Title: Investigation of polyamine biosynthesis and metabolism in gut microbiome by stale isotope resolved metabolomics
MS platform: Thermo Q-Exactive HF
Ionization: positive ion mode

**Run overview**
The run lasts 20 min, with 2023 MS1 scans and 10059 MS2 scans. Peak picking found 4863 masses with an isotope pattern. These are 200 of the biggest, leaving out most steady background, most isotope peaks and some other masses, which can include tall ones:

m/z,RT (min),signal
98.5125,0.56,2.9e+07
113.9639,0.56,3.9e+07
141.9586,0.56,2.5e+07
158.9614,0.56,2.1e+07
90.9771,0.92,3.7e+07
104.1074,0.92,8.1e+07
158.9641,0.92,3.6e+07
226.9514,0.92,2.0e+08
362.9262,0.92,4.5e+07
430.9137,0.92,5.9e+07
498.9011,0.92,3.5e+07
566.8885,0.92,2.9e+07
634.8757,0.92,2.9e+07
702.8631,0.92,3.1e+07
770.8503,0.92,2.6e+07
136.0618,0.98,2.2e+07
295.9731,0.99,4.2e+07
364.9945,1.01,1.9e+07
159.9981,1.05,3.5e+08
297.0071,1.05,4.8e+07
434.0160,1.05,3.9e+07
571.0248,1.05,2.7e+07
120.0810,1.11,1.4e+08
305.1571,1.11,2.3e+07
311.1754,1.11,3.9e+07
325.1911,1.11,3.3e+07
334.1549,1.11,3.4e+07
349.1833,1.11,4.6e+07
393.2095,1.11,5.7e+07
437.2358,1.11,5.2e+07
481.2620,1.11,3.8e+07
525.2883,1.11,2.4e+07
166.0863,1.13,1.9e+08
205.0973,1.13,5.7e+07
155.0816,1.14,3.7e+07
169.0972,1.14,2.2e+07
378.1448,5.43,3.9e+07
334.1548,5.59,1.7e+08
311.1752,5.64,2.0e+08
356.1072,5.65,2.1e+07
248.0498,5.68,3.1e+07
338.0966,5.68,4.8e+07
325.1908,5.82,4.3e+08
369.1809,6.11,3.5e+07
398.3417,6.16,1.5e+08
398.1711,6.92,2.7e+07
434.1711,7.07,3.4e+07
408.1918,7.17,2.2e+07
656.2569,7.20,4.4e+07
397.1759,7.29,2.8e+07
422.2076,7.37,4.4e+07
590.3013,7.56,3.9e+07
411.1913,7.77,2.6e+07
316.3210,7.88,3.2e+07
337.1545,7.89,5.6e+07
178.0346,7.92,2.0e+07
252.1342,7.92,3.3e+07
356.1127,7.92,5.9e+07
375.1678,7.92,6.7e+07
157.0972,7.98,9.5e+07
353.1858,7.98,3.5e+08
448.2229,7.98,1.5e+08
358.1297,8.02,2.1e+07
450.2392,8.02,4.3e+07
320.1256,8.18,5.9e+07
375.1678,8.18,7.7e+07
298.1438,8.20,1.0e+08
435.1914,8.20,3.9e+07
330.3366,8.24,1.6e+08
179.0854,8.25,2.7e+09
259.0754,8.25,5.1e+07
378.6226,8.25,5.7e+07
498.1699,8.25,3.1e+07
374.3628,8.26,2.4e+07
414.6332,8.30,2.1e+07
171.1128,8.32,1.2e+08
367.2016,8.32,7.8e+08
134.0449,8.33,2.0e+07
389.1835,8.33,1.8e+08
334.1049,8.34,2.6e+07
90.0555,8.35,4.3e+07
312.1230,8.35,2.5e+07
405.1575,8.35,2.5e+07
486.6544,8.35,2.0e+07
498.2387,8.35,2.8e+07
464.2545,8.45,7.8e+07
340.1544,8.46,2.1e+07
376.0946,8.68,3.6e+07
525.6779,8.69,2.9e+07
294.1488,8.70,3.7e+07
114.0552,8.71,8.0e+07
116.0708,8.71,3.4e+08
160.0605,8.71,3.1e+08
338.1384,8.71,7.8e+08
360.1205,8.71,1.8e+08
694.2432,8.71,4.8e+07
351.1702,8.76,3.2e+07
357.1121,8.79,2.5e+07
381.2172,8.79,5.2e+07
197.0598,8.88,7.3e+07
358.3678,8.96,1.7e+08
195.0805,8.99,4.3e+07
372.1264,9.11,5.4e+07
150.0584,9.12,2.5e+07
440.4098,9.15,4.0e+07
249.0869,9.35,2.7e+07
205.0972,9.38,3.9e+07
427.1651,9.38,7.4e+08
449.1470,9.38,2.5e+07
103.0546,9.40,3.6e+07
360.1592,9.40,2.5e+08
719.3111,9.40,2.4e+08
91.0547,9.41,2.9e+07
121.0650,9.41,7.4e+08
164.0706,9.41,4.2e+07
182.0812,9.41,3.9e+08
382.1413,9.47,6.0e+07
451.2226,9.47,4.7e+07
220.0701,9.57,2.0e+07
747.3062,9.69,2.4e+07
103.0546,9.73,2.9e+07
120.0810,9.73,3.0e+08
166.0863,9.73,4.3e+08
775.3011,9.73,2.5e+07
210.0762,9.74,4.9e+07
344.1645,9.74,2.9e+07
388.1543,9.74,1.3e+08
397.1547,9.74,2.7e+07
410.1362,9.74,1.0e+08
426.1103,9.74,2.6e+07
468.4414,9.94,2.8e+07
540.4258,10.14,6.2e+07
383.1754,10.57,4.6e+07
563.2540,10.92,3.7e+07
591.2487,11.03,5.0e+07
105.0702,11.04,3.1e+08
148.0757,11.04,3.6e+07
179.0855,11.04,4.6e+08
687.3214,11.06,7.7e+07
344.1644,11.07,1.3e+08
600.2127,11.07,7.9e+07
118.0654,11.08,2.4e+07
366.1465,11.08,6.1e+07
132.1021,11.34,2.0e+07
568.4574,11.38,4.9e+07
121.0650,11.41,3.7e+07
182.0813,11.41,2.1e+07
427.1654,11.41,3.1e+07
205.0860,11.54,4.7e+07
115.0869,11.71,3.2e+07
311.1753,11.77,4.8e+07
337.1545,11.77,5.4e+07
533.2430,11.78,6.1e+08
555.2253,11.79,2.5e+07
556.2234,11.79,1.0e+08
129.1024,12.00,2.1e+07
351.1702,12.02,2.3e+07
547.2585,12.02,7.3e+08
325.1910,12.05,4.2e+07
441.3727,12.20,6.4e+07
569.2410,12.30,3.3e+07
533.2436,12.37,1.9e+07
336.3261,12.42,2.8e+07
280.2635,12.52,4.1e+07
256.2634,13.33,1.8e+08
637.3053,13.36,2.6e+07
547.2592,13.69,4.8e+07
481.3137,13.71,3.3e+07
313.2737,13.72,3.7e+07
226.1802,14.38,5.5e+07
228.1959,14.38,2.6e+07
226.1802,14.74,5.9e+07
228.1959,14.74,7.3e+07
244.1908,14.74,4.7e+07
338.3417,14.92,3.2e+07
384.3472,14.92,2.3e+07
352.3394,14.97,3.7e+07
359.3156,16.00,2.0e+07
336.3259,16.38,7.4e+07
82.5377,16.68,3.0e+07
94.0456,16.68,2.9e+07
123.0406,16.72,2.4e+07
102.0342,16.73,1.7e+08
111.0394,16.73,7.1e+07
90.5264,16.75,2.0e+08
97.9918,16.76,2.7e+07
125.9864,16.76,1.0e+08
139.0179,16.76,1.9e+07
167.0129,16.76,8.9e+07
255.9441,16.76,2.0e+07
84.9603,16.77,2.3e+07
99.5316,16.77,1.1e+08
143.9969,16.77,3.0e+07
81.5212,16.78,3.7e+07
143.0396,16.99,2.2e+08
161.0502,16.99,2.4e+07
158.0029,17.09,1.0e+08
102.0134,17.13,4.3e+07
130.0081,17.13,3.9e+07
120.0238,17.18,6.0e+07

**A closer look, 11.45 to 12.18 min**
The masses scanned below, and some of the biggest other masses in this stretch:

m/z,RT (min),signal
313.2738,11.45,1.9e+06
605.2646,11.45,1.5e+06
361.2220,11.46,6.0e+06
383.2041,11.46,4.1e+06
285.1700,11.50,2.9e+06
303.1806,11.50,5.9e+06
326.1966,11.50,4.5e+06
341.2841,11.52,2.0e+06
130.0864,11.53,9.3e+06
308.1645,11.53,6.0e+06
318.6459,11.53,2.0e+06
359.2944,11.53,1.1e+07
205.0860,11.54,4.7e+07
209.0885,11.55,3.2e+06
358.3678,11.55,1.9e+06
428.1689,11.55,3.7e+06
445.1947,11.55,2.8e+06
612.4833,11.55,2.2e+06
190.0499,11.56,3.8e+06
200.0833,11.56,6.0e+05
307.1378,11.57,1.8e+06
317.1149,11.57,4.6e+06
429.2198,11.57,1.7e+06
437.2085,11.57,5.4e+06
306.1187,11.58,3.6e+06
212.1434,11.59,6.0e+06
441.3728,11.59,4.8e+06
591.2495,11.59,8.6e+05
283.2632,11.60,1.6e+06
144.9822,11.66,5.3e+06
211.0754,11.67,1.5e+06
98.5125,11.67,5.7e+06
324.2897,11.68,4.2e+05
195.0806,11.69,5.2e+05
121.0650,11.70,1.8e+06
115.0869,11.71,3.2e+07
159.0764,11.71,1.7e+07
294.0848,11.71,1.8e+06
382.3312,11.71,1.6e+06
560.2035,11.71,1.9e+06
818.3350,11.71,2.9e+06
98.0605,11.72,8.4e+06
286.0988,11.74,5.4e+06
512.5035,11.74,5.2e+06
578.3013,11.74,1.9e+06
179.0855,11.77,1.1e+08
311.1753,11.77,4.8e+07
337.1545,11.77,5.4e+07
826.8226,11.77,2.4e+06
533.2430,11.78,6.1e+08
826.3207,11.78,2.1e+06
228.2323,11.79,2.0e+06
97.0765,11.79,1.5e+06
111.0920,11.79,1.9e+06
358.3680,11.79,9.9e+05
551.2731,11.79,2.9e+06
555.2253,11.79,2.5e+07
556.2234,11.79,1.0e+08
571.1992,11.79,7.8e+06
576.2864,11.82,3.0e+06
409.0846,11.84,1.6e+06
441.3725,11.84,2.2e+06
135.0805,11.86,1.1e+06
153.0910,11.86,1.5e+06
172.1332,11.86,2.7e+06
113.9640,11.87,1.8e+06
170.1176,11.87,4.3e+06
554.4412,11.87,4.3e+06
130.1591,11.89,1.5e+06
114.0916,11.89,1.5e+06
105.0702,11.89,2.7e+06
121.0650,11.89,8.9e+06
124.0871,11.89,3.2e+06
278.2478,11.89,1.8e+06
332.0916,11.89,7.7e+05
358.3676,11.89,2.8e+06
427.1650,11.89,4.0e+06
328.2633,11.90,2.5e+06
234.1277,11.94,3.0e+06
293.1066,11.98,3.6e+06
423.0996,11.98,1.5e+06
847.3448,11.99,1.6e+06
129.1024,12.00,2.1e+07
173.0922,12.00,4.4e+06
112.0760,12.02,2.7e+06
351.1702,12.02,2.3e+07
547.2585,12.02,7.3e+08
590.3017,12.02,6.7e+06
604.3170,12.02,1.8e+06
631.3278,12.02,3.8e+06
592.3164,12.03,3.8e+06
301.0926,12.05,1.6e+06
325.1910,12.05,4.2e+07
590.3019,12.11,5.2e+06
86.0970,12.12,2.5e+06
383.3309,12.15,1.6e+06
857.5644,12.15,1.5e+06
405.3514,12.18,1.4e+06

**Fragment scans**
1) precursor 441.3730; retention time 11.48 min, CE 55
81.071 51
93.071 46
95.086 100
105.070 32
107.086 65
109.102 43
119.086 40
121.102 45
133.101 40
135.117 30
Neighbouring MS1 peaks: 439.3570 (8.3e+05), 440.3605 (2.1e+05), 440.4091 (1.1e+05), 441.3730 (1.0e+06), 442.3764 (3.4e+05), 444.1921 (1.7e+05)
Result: Ion C30H49O2+, likely [M+H]+ of C30H48O2; structure open. Confidence 0.79. Class: Prenol lipids.
Peaks: 81.071 = C6H9+; 93.071 = C7H9+; 95.086 = C7H11+; 105.070 = C8H9+; 107.086 = C8H11+; 109.102 = C8H13+; 119.086 = C9H11+; 121.102 = C9H13+; 133.101 = C10H13+; 135.117 = C10H15+
Structure candidates for C30H48O2 [M+H]+, most likely first: Soyaspongenol C, CC1(C)C=CC2(C)CCC3(C)C(=CCC4C5(C)CCC(O)C(C)(CO)C5CCC43C)C2C1: 0.08; betulone, C=C(C)C1CCC2(CO)CCC3(C)C(CCC4C5(C)CCC(=O)C(C)(C)C5CCC43C)C12: 0.08; allobetulone, CC1(C)CCC23CCC4(C)C(CCC5C6(C)CCC(=O)C(C)(C)C6CCC54C)C2C1OC3: 0.06; other: 0.78

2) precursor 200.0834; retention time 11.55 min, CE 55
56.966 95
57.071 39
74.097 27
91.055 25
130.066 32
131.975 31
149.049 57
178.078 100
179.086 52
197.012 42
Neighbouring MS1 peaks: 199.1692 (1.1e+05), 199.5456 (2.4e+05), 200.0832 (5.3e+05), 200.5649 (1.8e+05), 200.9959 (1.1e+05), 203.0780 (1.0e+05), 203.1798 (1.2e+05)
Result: By mass alone: 130.066 C9H8N+, 91.055 C7H7+. No formula scored well. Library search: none.

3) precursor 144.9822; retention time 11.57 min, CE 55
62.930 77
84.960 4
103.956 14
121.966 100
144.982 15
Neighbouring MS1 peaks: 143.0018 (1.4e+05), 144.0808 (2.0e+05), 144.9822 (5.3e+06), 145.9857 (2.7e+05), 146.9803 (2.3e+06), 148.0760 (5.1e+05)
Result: Likely inorganic or metal-containing ion. Confidence 0.80.

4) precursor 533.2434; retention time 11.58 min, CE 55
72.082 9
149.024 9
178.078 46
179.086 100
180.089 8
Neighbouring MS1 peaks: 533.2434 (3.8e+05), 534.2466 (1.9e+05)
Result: Composition C34H33N2O4+; not identified further. Confidence 0.93.
Peaks: 72.082 = C4H10N+; 149.024 = C8H5O3+; 178.078 = C14H10+•; 179.086 = C14H11+

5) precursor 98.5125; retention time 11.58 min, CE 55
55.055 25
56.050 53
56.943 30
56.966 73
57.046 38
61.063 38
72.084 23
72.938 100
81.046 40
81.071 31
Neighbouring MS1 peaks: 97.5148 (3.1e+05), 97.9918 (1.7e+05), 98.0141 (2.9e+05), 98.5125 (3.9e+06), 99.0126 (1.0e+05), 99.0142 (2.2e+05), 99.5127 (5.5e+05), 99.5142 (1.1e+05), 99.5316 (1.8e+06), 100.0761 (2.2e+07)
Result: No formula scored well. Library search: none.

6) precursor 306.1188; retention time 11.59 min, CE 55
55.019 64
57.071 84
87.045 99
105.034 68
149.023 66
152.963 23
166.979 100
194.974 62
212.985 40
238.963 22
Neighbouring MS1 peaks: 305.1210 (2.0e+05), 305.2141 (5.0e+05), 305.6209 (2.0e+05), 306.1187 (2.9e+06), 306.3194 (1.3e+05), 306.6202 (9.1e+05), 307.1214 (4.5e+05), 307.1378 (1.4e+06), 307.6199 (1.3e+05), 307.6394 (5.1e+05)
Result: By mass alone: 87.045 C4H7O2+. No formula scored well. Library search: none.

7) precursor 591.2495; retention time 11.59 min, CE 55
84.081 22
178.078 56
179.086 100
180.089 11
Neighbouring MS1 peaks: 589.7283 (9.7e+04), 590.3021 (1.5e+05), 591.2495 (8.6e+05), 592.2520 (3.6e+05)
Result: Ion formula probably C36H35N2O6+. Confidence 0.87. Class: Fluorenes.
Peaks: 84.081 = C5H10N+; 178.078 = C14H10+•; 179.086 = C14H11+

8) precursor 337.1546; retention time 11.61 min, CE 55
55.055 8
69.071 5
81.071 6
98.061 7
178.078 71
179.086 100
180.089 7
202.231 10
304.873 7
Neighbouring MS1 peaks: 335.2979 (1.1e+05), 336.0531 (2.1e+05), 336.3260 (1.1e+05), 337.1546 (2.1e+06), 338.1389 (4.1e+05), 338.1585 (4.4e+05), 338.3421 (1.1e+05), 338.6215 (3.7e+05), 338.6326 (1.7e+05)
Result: Ion formula probably C20H21N2O3+. Confidence 0.51.
Peaks: 55.055 = C4H7+; 69.071 = C5H9+; 81.071 = C6H9+; 98.061 = C5H8NO+; 178.078 = C14H10+•; 179.086 = C14H11+

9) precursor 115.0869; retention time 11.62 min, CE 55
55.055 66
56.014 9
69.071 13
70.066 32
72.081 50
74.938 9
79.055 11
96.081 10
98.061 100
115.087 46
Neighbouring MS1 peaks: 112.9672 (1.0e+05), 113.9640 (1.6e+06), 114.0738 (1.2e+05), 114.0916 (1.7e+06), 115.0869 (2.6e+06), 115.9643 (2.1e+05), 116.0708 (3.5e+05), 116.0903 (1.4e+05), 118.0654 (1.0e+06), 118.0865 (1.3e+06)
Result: Ion C5H11N2O+, likely [M+H]+ of C5H10N2O; structure open. Confidence 0.90.
Peaks: 55.055 = C4H7+ (loss of CH4N2O); 56.014 = C2H2NO+ (loss of C3H9N); 70.066 = C4H8N+ (loss of CH3NO); 72.081 = C4H10N+ (loss of HNCO); 98.061 = C5H8NO+ (loss of NH3); 115.087 = C5H11N2O+ precursor
Structure candidates for C5H10N2O [M+H]+, most likely first: pyrrolidine-1-carboxamide, NC(=O)N1CCCC1: 0.43; 1,3-diazepan-2-one, O=C1NCCCCN1: 0.04; other: 0.53

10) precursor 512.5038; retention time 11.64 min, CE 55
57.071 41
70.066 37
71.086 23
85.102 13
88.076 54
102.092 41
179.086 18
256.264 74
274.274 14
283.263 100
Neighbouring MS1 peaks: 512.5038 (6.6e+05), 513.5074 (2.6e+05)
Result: Composition C32H66NO3+; not identified further. Confidence 0.99. Class: Fatty Acyls.
Peaks: 57.071 = C4H9+; 71.086 = C5H11+; 85.102 = C6H13+; 256.264 = C16H34NO+; 274.274 = C16H36NO2+; 283.263 = C18H35O2+

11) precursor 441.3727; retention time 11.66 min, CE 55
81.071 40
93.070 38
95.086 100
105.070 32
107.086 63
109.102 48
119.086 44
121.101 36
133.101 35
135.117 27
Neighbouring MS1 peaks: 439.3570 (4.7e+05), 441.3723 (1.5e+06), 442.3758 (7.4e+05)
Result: Ion C30H49O2+, likely [M+H]+ of C30H48O2; structure open. Confidence 0.77. Class: Prenol lipids.
Peaks: 81.071 = C6H9+; 93.070 = C7H9+; 95.086 = C7H11+; 105.070 = C8H9+; 107.086 = C8H11+; 109.102 = C8H13+; 119.086 = C9H11+; 121.101 = C9H13+; 133.101 = C10H13+; 135.117 = C10H15+
Structure candidates, most likely first: Soyaspongenol C, CC1(C)C=CC2(C)CCC3(C)C(=CCC4C5(C)CCC(O)C(C)(CO)C5CCC43C)C2C1 as [M+H]+: 0.28; soyasapogenol B, CC1(C)CC(O)C2(C)CCC3(C)C(=CCC4C5(C)CCC(O)C(C)(CO)C5CCC43C)C2C1 as [M+H-H2O]+: 0.08; CC1C(=O)CCC2C1(C)CCC1C2(C)CCC2(C)C3CC(C)(CO)CCC3(CO)CCC12C as [M+H-H2O]+: 0.03; other: 0.61

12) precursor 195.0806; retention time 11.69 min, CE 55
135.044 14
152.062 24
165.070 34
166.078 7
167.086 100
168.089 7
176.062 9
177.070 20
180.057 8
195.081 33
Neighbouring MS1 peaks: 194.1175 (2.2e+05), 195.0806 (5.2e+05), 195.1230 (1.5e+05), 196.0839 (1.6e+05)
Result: Composition C14H11O+; not identified further. Confidence 1.00.
Peaks: 152.062 = C12H8+•; 165.070 = C13H9+ (loss of CH2O); 167.086 = C13H11+ (loss of CO); 177.070 = C14H9+ (loss of H2O); 195.081 = C14H11O+ precursor

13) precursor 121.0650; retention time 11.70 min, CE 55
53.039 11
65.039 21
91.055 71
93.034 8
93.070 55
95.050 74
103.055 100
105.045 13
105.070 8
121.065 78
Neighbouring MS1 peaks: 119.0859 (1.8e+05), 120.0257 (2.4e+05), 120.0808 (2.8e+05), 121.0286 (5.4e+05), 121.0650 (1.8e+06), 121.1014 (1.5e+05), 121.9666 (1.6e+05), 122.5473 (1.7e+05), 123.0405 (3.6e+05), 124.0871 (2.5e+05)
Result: Composition C8H9O+; not identified further. Confidence 1.00. Class: Benzene and substituted derivatives.
Peaks: 53.039 = C4H5+ (loss of C4H4O); 65.039 = C5H5+ (loss of C3H4O); 91.055 = C7H7+ (loss of CH2O); 93.034 = C6H5O+ (loss of C2H4); 93.070 = C7H9+ (loss of CO); 95.050 = C6H7O+ (loss of C2H2); 103.055 = C8H7+ (loss of H2O); 121.065 = C8H9O+ precursor

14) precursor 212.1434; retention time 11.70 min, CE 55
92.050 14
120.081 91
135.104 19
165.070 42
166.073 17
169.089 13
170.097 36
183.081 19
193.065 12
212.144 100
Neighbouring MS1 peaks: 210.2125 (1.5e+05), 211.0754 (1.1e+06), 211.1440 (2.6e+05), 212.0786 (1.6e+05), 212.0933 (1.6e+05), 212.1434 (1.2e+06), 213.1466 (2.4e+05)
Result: Ion C15H18N+, likely [M+H]+ of C15H17N; structure open. Confidence 1.00. Class: Benzene and substituted derivatives.
Peaks: 92.050 = C6H6N+; 120.081 = C8H10N+ (loss of C7H8); 135.104 = C9H13N+•; 169.089 = C12H11N+•; 170.097 = C12H12N+ (loss of C3H6); 212.144 = C15H18N+ precursor
Structure candidates for C15H17N [M+H]+, most likely first: N-phenyl-4-propan-2-ylaniline, CC(C)c1ccc(Nc2ccccc2)cc1: 0.44; other: 0.56

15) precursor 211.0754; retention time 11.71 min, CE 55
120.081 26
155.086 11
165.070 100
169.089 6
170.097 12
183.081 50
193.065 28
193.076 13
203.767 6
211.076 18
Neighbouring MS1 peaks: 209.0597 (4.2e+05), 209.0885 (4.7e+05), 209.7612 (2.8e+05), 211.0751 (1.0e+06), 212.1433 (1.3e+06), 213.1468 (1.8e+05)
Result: Neutral losses: H2O to 193.065, CO to 183.081, CH2O2 to 165.070. Ranked ion formulas (unconfirmed): C14H11O2+ 0.96. The first would be C14H10O2 as [M+H]+. Assuming C14H11O2+: assigned ions: 193.065 C14H9O+, 183.081 C13H11O+, 165.070 C13H9+, 155.086 C12H11+. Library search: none.

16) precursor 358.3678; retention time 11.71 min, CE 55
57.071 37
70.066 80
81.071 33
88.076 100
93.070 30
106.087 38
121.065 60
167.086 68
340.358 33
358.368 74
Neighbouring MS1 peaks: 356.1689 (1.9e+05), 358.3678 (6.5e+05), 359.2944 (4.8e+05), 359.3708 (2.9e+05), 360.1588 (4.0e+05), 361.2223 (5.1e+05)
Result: Composition C22H48NO2+; not identified further. Confidence 0.99.
Peaks: 57.071 = C4H9+; 81.071 = C6H9+; 93.070 = C7H9+; 340.358 = C22H46NO+ (loss of H2O); 358.368 = C22H48NO2+ precursor

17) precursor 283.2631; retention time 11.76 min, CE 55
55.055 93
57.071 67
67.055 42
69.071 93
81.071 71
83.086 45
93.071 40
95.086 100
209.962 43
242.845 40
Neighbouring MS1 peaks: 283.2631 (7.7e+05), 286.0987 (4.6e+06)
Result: Composition C18H35O2+; not identified further. Confidence 1.00. Class: Fatty Acyls. Possibly formed in the source.
Peaks: 55.055 = C4H7+; 57.071 = C4H9+; 67.055 = C5H7+; 69.071 = C5H9+; 81.071 = C6H9+; 83.086 = C6H11+; 93.071 = C7H9+; 95.086 = C7H11+

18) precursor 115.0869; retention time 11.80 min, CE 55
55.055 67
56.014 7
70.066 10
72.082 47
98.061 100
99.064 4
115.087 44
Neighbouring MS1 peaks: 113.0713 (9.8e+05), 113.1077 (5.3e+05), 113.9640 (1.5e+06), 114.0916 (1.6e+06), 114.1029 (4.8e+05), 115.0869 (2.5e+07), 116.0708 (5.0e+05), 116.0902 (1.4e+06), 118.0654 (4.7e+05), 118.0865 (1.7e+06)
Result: Ion C5H11N2O+, likely [M+H]+ of C5H10N2O; structure open. Confidence 0.91.
Peaks: 55.055 = C4H7+ (loss of CH4N2O); 56.014 = C2H2NO+ (loss of C3H9N); 70.066 = C4H8N+ (loss of CH3NO); 72.082 = C4H10N+ (loss of HNCO); 98.061 = C5H8NO+ (loss of NH3); 115.087 = C5H11N2O+ precursor
Structure candidates for C5H10N2O [M+H]+, most likely first: pyrrolidine-1-carboxamide, NC(=O)N1CCCC1: 0.43; 1,3-diazepan-2-one, O=C1NCCCCN1: 0.04; other: 0.53

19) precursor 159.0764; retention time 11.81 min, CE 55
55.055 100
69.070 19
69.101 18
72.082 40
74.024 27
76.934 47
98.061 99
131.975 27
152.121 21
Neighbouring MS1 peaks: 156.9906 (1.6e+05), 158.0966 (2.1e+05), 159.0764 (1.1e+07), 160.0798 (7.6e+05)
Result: Composition C6H11N2O3+; not identified further. Confidence 0.99.
Peaks: 55.055 = C4H7+; 69.070 = C5H9+ (loss of CH2N2O3); 72.082 = C4H10N+ (loss of C2HNO3); 74.024 = C2H4NO2+ (loss of C4H7NO); 98.061 = C5H8NO+ (loss of CH3NO2)

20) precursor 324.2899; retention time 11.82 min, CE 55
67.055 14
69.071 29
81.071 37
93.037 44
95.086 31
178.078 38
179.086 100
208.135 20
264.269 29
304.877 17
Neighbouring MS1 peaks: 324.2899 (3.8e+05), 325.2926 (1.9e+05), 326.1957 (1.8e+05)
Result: Neutral losses: C2H4O2 to 264.269. By mass alone: 95.086 C7H11+, 81.071 C6H9+, 69.071 C5H9+. No formula scored well. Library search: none.

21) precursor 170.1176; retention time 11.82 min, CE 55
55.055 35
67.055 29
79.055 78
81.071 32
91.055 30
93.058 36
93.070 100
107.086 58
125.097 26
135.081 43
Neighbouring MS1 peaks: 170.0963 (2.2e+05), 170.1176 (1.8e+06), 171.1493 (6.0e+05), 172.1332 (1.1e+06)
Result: Composition C9H16NO2+; not identified further. Confidence 0.96.
Peaks: 55.055 = C4H7+; 67.055 = C5H7+; 79.055 = C6H7+ (loss of C3H9NO2); 81.071 = C6H9+ (loss of C3H7NO2); 91.055 = C7H7+; 93.058 = C6H7N+•; 93.070 = C7H9+ (loss of C2H7NO2); 107.086 = C8H11+ (loss of CH5NO2); 125.097 = C8H13O+ (loss of CH3NO); 135.081 = C9H11O+ (loss of H2O + NH3)

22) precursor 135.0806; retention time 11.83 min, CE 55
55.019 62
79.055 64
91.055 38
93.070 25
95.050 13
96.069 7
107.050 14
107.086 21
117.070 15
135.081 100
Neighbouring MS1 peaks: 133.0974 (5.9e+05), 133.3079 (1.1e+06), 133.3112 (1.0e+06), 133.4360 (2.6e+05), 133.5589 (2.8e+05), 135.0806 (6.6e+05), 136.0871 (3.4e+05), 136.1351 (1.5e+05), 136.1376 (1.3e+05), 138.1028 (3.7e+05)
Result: Comes out with scan 21, and together they fit one molecule, C9H12O2, as [M+NH4]+ there and [M+H-H2O]+ here. That would make the ion C9H11O+.
Peaks: 55.019 = C3H3O+ (loss of C6H8); 79.055 = C6H7+ (loss of C3H4O); 91.055 = C7H7+ (loss of C2H4O); 93.070 = C7H9+ (loss of C2H2O); 95.050 = C6H7O+ (loss of C3H4); 107.050 = C7H7O+ (loss of C2H4); 107.086 = C8H11+ (loss of CO); 117.070 = C9H9+ (loss of H2O); 135.081 = C9H11O+ precursor

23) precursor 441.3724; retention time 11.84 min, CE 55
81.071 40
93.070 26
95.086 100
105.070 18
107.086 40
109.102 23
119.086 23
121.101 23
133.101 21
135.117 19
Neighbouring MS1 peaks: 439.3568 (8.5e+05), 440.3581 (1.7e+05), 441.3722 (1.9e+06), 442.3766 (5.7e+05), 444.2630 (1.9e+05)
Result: Ion C30H49O2+, likely [M+H]+ of C30H48O2; structure open. Confidence 0.79. Class: Prenol lipids.
Peaks: 81.071 = C6H9+; 93.070 = C7H9+; 95.086 = C7H11+; 105.070 = C8H9+; 107.086 = C8H11+; 109.102 = C8H13+; 119.086 = C9H11+; 121.101 = C9H13+; 133.101 = C10H13+; 135.117 = C10H15+
Structure candidates for C30H48O2 [M+H]+, most likely first: Soyaspongenol C, CC1(C)C=CC2(C)CCC3(C)C(=CCC4C5(C)CCC(O)C(C)(CO)C5CCC43C)C2C1: 0.08; betulone, C=C(C)C1CCC2(CO)CCC3(C)C(CCC4C5(C)CCC(=O)C(C)(C)C5CCC43C)C12: 0.08; allobetulone, CC1(C)CCC23CCC4(C)C(CCC5C6(C)CCC(=O)C(C)(C)C6CCC54C)C2C1OC3: 0.06; other: 0.78

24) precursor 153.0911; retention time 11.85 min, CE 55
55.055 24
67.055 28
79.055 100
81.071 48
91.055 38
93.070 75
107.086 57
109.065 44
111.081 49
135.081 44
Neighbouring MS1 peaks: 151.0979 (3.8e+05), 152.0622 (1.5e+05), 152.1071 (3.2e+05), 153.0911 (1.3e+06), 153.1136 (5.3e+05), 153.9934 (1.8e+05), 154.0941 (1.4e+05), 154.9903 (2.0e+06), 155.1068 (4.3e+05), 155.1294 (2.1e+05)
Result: Comes out with scan 21, and together they fit one molecule, C9H12O2, as [M+NH4]+ there and [M+H]+ here. That would make the ion C9H13O2+.
Peaks: 55.055 = C4H7+ (loss of C5H6O2); 67.055 = C5H7+ (loss of C4H6O2); 79.055 = C6H7+ (loss of C3H6O2); 81.071 = C6H9+ (loss of C3H4O2); 91.055 = C7H7+ (loss of C2H6O2); 93.070 = C7H9+ (loss of C2H4O2); 107.086 = C8H11+ (loss of CH2O2); 109.065 = C7H9O+ (loss of C2H4O); 111.081 = C7H11O+ (loss of C2H2O); 135.081 = C9H11O+ (loss of H2O)

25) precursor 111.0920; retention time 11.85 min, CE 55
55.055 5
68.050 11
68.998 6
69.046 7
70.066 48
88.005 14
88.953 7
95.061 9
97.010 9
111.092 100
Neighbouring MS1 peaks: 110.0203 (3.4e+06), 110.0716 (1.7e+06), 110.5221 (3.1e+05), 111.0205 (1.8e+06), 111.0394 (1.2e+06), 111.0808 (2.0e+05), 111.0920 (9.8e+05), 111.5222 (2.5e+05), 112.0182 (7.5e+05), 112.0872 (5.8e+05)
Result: Composition C6H11N2+; not identified further. Confidence 1.00.
Peaks: 55.055 = C4H7+ (loss of C2H4N2); 68.050 = C4H6N+ (loss of C2H5N); 69.046 = C3H5N2+ (loss of C3H6); 70.066 = C4H8N+ (loss of C2H3N); 95.061 = C5H7N2+ (loss of CH4); 111.092 = C6H11N2+ precursor

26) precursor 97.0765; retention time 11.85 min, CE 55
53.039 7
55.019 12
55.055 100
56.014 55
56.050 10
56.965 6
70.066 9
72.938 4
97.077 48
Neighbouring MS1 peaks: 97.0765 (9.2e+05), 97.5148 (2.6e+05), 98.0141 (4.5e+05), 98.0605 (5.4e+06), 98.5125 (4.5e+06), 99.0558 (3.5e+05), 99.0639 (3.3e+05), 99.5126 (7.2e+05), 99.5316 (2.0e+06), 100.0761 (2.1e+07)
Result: Composition C5H9N2+; not identified further. Confidence 1.00.
Peaks: 53.039 = C4H5+ (loss of CH4N2); 55.055 = C4H7+ (loss of CH2N2); 56.050 = C3H6N+ (loss of C2H3N); 70.066 = C4H8N+ (loss of HCN); 97.077 = C5H9N2+ precursor

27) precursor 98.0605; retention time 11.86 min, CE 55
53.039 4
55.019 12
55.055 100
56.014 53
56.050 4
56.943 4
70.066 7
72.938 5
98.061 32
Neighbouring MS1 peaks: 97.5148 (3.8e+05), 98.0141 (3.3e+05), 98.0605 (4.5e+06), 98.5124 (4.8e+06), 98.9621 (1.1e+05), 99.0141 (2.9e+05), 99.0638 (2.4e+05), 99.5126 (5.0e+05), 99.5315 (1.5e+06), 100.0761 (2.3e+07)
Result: This mass peaks at the same time as that of scan 9, and together they fit one molecule, C5H10N2O, as [M+H]+ there and [M+H-NH3]+ here. So this ion is probably C5H8NO+.
Peaks: 53.039 = C4H5+ (loss of CH3NO); 55.019 = C3H3O+ (loss of C2H5N); 55.055 = C4H7+ (loss of HNCO); 56.014 = C2H2NO+ (loss of C3H6); 56.050 = C3H6N+ (loss of C2H2O); 70.066 = C4H8N+ (loss of CO); 98.061 = C5H8NO+ precursor

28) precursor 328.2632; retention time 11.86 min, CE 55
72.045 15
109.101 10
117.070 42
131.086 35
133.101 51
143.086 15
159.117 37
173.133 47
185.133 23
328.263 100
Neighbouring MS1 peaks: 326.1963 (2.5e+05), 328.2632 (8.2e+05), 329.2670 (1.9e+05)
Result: Ion C22H34NO+, likely [M+H]+ of C22H33NO; structure open. Confidence 0.92. Class: Prenol lipids.
Peaks: 72.045 = C3H6NO+; 109.101 = C8H13+; 117.070 = C9H9+; 131.086 = C10H11+; 133.101 = C10H13+; 143.086 = C11H11+; 159.117 = C12H15+; 173.133 = C13H17+; 185.133 = C14H17+; 328.263 = C22H34NO+ precursor

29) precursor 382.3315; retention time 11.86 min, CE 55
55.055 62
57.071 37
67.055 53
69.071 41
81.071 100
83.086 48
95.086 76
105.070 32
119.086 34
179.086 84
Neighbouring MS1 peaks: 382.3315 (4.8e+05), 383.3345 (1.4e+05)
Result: Composition C23H44NO3+; not identified further. Confidence 0.99.
Peaks: 55.055 = C4H7+; 57.071 = C4H9+; 67.055 = C5H7+; 69.071 = C5H9+; 81.071 = C6H9+; 83.086 = C6H11+; 95.086 = C7H11+; 105.070 = C8H9+; 119.086 = C9H11+

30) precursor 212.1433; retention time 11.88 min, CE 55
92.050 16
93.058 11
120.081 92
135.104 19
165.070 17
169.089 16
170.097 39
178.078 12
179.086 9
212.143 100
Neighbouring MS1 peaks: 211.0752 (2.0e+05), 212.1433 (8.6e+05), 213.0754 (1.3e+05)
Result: Ion C15H18N+, likely [M+H]+ of C15H17N; structure open. Confidence 0.99. Class: Benzene and substituted derivatives.
Peaks: 92.050 = C6H6N+; 93.058 = C6H7N+•; 120.081 = C8H10N+ (loss of C7H8); 135.104 = C9H13N+•; 169.089 = C12H11N+•; 170.097 = C12H12N+ (loss of C3H6); 212.143 = C15H18N+ precursor
Structure candidates for C15H17N [M+H]+, most likely first: N-phenyl-4-propan-2-ylaniline, CC(C)c1ccc(Nc2ccccc2)cc1: 0.44; other: 0.56

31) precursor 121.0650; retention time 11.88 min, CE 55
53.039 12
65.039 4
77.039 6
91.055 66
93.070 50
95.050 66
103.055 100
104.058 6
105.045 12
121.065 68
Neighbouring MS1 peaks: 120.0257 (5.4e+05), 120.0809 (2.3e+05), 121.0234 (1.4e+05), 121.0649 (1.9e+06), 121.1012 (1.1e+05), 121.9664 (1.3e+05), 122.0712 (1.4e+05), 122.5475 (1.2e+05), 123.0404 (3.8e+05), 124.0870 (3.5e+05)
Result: Composition C8H9O+; not identified further. Possibly formed in the source. Confidence 1.00.
Peaks: 53.039 = C4H5+ (loss of C4H4O); 65.039 = C5H5+ (loss of C3H4O); 77.039 = C6H5+ (loss of C2H4O); 91.055 = C7H7+ (loss of CH2O); 93.070 = C7H9+ (loss of CO); 95.050 = C6H7O+ (loss of C2H2); 103.055 = C8H7+ (loss of H2O); 121.065 = C8H9O+ precursor

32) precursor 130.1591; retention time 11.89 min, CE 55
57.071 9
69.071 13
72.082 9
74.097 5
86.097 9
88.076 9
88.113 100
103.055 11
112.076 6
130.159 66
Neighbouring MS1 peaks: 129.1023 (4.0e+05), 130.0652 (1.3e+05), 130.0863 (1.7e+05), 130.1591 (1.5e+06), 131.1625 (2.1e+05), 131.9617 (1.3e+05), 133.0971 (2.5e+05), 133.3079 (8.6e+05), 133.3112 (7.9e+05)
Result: Composition C8H20N+; not identified further. Confidence 1.00. Class: Organonitrogen compounds.
Peaks: 57.071 = C4H9+ (loss of C4H11N); 69.071 = C5H9+; 72.082 = C4H10N+ (loss of C4H10); 74.097 = C4H12N+ (loss of C4H8); 86.097 = C5H12N+ (loss of C3H8); 88.113 = C5H14N+ (loss of C3H6); 130.159 = C8H20N+ precursor

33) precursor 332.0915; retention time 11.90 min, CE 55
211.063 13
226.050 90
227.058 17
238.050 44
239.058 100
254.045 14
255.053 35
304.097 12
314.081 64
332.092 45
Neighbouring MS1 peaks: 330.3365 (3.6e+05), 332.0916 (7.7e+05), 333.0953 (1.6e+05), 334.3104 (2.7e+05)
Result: Composition C20H14NO4+; not identified further. Confidence 1.00. Class: Anthracenes.
Peaks: 211.063 = C13H9NO2+•; 226.050 = C13H8NO3+; 227.058 = C13H9NO3+•; 238.050 = C14H8NO3+ (loss of C6H6O); 239.058 = C14H9NO3+•; 255.053 = C14H9NO4+•; 332.092 = C20H14NO4+ precursor

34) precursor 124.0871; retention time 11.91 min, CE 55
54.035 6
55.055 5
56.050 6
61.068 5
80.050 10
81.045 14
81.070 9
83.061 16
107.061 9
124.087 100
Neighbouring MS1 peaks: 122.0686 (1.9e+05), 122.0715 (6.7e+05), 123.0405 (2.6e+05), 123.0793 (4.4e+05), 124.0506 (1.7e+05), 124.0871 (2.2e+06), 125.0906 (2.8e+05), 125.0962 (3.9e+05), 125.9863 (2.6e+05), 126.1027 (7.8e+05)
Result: Composition C6H10N3+; not identified further. Confidence 1.00. Class: Diazines.
Peaks: 54.035 = C3H4N+ (loss of C3H6N2); 55.055 = C4H7+ (loss of C2H3N3); 56.050 = C3H6N+ (loss of C3H4N2); 80.050 = C5H6N+ (loss of CH4N2); 81.045 = C4H5N2+ (loss of C2H5N); 83.061 = C4H7N2+ (loss of C2H3N); 107.061 = C6H7N2+ (loss of NH3); 124.087 = C6H10N3+ precursor

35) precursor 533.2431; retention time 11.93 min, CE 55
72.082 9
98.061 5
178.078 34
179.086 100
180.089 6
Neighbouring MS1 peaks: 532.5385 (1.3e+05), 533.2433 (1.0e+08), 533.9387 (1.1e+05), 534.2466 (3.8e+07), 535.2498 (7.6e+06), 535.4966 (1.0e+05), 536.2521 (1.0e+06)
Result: Composition C34H33N2O4+; not identified further. Confidence 0.93.
Peaks: 72.082 = C4H10N+; 98.061 = C5H8NO+; 178.078 = C14H10+•; 179.086 = C14H11+

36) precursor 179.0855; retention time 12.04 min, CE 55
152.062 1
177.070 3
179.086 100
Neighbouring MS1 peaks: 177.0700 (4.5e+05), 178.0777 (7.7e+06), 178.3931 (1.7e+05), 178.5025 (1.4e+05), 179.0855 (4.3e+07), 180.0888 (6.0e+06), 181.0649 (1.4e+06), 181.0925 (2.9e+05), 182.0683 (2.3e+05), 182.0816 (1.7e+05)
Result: Composition C14H11+; not identified further. Possibly formed in the source.

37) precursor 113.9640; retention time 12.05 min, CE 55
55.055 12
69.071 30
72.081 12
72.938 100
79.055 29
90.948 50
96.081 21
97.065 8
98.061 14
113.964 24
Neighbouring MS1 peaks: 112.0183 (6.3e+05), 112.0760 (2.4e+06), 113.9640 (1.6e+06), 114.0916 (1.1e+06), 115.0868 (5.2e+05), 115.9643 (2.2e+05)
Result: No formula scored well. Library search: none.

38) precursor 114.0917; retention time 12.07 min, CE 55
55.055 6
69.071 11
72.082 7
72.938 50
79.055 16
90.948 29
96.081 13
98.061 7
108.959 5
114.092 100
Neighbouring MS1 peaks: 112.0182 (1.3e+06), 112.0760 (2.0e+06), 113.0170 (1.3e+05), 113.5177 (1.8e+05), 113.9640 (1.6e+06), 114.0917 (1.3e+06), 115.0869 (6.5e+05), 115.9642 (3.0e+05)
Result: Ion C6H12NO+, likely [M+H]+ of C6H11NO; structure open. The spectrum may be mixed.

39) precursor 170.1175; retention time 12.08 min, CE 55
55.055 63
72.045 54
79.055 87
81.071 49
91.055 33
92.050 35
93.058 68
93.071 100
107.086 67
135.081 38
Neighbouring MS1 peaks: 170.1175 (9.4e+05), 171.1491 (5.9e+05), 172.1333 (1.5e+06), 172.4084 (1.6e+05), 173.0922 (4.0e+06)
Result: Composition C9H16NO2+; not identified further. Confidence 1.00.
Peaks: 55.055 = C4H7+; 72.045 = C3H6NO+ (loss of C6H10O); 79.055 = C6H7+ (loss of C3H9NO2); 81.071 = C6H9+ (loss of C3H7NO2); 91.055 = C7H7+; 92.050 = C6H6N+; 93.058 = C6H7N+•; 93.071 = C7H9+ (loss of C2H7NO2); 107.086 = C8H11+ (loss of CH5NO2); 135.081 = C9H11O+ (loss of H2O + NH3)

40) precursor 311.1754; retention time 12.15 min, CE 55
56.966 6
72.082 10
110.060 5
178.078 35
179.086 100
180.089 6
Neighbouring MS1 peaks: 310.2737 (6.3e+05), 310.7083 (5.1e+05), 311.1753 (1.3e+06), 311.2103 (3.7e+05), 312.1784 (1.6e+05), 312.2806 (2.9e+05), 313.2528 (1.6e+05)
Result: [M+H]+ of C19H22N2O2; a weak lead is NCCCCNC(=O)OCC1c2ccccc2-c2ccccc21 or something close to it. Confidence 0.52. Class: Fluorenes.
Peaks: 72.082 = C4H10N+; 110.060 = C6H8NO+; 178.078 = C14H10+•; 179.086 = C14H11+
Structure candidates for C19H22N2O2 [M+H]+, most likely first: NCCCCNC(=O)OCC1c2ccccc2-c2ccccc21: 0.45; other: 0.55

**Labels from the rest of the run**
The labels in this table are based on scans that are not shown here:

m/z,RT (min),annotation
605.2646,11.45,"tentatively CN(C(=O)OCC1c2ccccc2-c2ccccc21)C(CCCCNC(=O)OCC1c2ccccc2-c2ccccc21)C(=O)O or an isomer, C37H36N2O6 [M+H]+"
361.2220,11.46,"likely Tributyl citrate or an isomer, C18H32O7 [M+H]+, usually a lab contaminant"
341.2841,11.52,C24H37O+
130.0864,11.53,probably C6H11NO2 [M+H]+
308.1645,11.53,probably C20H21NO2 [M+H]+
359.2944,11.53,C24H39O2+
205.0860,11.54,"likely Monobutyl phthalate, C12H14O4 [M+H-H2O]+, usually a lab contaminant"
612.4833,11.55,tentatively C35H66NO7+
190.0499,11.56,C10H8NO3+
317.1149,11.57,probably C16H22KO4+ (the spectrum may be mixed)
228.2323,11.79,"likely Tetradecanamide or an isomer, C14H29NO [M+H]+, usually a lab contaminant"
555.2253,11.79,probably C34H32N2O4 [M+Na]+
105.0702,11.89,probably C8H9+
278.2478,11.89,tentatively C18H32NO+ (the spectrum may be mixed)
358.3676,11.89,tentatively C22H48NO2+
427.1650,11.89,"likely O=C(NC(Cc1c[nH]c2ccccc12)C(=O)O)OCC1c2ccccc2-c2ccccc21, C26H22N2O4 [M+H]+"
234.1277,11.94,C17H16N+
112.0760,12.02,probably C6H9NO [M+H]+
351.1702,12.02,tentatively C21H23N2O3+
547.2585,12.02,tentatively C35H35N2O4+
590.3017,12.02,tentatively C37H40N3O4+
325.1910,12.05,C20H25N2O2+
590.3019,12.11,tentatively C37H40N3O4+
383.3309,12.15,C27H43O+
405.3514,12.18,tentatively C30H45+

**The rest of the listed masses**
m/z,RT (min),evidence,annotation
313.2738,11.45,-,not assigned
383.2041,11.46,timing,"probably [M+Na]+ of the molecule that gives 361.2220 (likely Tributyl citrate or an isomer), usually a lab contaminant"
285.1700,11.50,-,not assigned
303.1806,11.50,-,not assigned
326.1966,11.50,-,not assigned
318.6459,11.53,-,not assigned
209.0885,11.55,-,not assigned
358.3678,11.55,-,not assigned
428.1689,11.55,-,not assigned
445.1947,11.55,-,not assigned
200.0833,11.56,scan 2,not assigned
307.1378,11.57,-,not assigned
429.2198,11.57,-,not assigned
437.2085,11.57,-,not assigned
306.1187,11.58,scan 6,not assigned
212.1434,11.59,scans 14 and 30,probably C15H17N [M+H]+
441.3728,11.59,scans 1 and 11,probably C30H48O2 [M+H]+
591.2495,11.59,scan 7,tentatively C36H35N2O6+
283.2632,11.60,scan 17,C18H35O2+
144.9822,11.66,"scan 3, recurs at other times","probably an inorganic or metal-containing ion (perhaps background, or a peak's tail)"
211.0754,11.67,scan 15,not assigned
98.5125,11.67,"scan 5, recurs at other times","not assigned (perhaps background, or a peak's tail)"
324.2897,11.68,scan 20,not assigned
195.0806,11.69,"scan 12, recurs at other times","C14H11O+ (perhaps background, or a peak's tail)"
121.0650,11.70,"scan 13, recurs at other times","C8H9O+ (perhaps background, or a peak's tail)"
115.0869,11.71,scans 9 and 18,probably C5H10N2O [M+H]+
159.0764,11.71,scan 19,C6H11N2O3+
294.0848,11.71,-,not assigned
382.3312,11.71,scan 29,C23H44NO3+
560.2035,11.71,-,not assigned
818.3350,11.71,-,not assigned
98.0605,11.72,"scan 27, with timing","C5H8NO+, probably an in-source fragment of the molecule that gives 159.0764 (C6H11N2O3+)"
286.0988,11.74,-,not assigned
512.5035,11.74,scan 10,C32H66NO3+
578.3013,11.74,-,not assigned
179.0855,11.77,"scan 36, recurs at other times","probably C14H11+ (perhaps background, or a peak's tail)"
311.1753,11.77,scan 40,"tentatively NCCCCNC(=O)OCC1c2ccccc2-c2ccccc21 or an isomer, C19H22N2O2 [M+H]+"
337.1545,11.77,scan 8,tentatively C20H21N2O3+
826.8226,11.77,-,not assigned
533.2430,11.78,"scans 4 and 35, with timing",probably [M+H]+ of the molecule that gives 555.2253 (C34H32N2O4)
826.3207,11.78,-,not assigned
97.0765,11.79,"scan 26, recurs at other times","C5H9N2+ (perhaps background, or a peak's tail)"
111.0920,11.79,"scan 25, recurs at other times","C6H11N2+ (perhaps background, or a peak's tail)"
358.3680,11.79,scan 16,C22H48NO2+
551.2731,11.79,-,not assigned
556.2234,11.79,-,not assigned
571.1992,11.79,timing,probably [M+K]+ of the molecule that gives 555.2253 (C34H32N2O4)
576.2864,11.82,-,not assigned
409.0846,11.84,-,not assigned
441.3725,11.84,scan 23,probably C30H48O2 [M+H]+
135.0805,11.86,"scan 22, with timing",probably [M+H-H2O]+ of the molecule that gives 153.0910 (C9H12O2)
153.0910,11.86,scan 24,"C9H13O2+, which with 170.1176 and 135.0805 fits [M+H]+ of C9H12O2"
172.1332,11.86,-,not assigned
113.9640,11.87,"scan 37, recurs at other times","not assigned (perhaps background, or a peak's tail)"
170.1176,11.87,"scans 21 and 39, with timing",probably [M+NH4]+ of the molecule that gives 153.0910 (C9H12O2)
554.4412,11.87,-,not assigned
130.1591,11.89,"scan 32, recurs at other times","C8H20N+ (perhaps background, or a peak's tail)"
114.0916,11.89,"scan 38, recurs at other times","probably C6H11NO [M+H]+ (the spectrum may be mixed) (perhaps background, or a peak's tail)"
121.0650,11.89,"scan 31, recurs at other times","C8H9O+ (perhaps background, or a peak's tail)"
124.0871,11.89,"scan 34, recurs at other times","C6H10N3+ (perhaps background, or a peak's tail)"
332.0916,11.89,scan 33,C20H14NO4+
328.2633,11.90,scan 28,probably C22H33NO [M+H]+
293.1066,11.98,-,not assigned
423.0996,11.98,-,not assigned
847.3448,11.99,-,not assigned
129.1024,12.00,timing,probably [M+NH4]+ of the molecule that gives 112.0760 (C6H9NO)
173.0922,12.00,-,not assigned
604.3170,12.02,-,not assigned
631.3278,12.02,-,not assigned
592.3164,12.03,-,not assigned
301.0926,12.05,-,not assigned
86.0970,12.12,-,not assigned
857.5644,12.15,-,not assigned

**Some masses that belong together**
- At 11.46 min, 2 masses probably come from one molecule, likely Tributyl citrate or an isomer (C18H32O7), usually a lab contaminant: 361.2220 [M+H]+ and 383.2041 [M+Na]+.
- At 11.79 min, 3 masses probably come from one molecule, C34H32N2O4: 555.2253 [M+Na]+, 533.2430 [M+H]+ and 571.1992 [M+K]+.
- At 11.86 min, 3 masses probably come from one molecule, C9H12O2: 153.0910 [M+H]+, 170.1176 [M+NH4]+ and 135.0805 [M+H-H2O]+.
- At 12.02 min, 2 masses probably come from one molecule, C6H9NO: 112.0760 [M+H]+ and 129.1024 [M+NH4]+.